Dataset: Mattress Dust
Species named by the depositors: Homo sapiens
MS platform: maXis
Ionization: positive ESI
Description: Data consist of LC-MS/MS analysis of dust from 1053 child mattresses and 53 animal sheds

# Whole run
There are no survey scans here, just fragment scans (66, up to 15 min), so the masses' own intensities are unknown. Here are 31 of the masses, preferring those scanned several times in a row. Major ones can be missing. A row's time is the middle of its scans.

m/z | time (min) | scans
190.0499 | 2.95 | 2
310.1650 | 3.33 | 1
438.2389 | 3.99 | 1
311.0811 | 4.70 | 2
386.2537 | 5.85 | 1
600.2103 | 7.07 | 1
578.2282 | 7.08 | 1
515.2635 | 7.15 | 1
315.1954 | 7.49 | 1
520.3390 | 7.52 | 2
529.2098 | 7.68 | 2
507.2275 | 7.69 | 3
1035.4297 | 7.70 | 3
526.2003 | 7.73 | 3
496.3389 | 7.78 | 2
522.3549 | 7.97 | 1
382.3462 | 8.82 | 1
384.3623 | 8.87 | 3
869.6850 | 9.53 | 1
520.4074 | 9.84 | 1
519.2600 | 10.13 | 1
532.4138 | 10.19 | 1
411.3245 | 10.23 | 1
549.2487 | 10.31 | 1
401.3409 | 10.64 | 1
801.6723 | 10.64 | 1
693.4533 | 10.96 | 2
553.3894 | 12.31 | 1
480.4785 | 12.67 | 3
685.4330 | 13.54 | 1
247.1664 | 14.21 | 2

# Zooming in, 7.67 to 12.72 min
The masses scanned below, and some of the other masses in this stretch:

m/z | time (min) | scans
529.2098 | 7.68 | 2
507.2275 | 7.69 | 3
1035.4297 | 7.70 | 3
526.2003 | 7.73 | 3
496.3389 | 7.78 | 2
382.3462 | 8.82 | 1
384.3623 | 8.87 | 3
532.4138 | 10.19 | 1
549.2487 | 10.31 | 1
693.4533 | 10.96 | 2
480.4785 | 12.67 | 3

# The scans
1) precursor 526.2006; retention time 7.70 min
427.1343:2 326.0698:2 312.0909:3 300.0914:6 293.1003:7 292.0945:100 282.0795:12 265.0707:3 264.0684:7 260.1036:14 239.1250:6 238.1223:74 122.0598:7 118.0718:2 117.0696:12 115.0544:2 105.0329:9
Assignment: Formula candidates: C27H32N3O6S+ 0.10. Low-mass fragments fit 122.0598 C7H8NO+, 117.0696 C9H9+.

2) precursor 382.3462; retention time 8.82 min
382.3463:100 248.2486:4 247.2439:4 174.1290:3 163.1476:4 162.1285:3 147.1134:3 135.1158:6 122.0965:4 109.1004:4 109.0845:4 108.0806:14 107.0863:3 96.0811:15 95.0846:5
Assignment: Tentative composition C27H44N+. (p = 0.89).
Peak formulas, by exact mass: 95.0846 C7H11+; 96.0811 C6H10N+; 107.0863 C8H11+; 108.0806 C7H10N+; 109.1004 C8H13+; 122.0965 C8H12N+; 135.1158 C10H15+; 163.1476 C12H19+; 382.3463 C27H44N+ (precursor)

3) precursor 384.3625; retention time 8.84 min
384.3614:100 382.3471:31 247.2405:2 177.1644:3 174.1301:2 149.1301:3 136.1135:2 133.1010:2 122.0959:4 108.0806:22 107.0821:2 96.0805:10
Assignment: Likely formula C27H45N ([M+H]+, ion C27H46N+). (p = 0.97). Class: Steroids and steroid derivatives.
Peak formulas, by exact mass: 96.0805 C6H10N+; 108.0806 C7H10N+; 122.0959 C8H12N+; 133.1010 C10H13+; 177.1644 C13H21+; 247.2405 C18H31+ loss of C9H15N; 384.3614 C27H46N+ (precursor)
Possible structures for C27H45N [M+H]+ (probability): CC(C)CCCC(C)C1CCC2C3CCC4=CC(=N)CCC4(C)C3CCC12C (in silico) (0.16); none of these (0.84)

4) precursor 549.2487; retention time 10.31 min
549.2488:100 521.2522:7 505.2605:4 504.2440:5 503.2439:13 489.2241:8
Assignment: Tentative composition C33H33N4O4+. (p = 0.64).
Peak formulas, by exact mass: 503.2439 C32H31N4O2+ loss of CH2O2; 505.2605 C32H33N4O2+ loss of CO2; 521.2522 C32H33N4O3+ loss of CO; 549.2488 C33H33N4O4+ (precursor)
Possible structures for C33H32N4O4 [M+H]+ (probability): C=CC1=C(C)c2cc3[nH]c(cc4nc(cc5[nH]c(cc1n2)c(C)c5C=C)C(C)=C4CCC(=O)O)c(CC(=O)O)c3C (0.21); C=Cc1c(C)c2cc3[nH]c(cc4nc(cc5nc(cc1[nH]2)C(C)=C5CC(=O)O)C(CCC(=O)O)=C4C)c(C)c3C=C (0.15); C=Cc1c(C)c2cc3nc(c4c5[nH]c(cc6nc(cc1[nH]2)C(C)=C6CC)c(C)c5C(=O)OC4=O)C(CCC=O)C3C (in silico) (0.03); none of these (0.61)

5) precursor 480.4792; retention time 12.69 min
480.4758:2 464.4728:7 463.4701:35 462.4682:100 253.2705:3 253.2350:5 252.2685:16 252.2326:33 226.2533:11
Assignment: The ion is C31H62NO2+.

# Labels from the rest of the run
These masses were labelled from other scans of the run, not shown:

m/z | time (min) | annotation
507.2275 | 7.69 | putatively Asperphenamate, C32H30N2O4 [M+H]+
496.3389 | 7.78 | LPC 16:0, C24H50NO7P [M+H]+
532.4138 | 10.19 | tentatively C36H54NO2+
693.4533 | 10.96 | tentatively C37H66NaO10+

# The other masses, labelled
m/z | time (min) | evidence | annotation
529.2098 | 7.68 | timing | probably [M+Na]+ of the molecule that gives 507.2275 (putatively Asperphenamate)
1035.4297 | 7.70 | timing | probably [2M+Na]+ of the molecule that gives 507.2275 (putatively Asperphenamate)
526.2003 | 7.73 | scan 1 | unknown
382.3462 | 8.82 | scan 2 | tentatively C27H44N+
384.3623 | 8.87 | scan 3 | probably C27H45N [M+H]+
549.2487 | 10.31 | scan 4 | tentatively C33H33N4O4+
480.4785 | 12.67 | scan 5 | probably C31H62NO2+

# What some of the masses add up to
- At 7.69 min, 3 masses probably come from one molecule, putatively Asperphenamate (C32H30N2O4): 507.2275 [M+H]+, 529.2098 [M+Na]+ and 1035.4297 [2M+Na]+.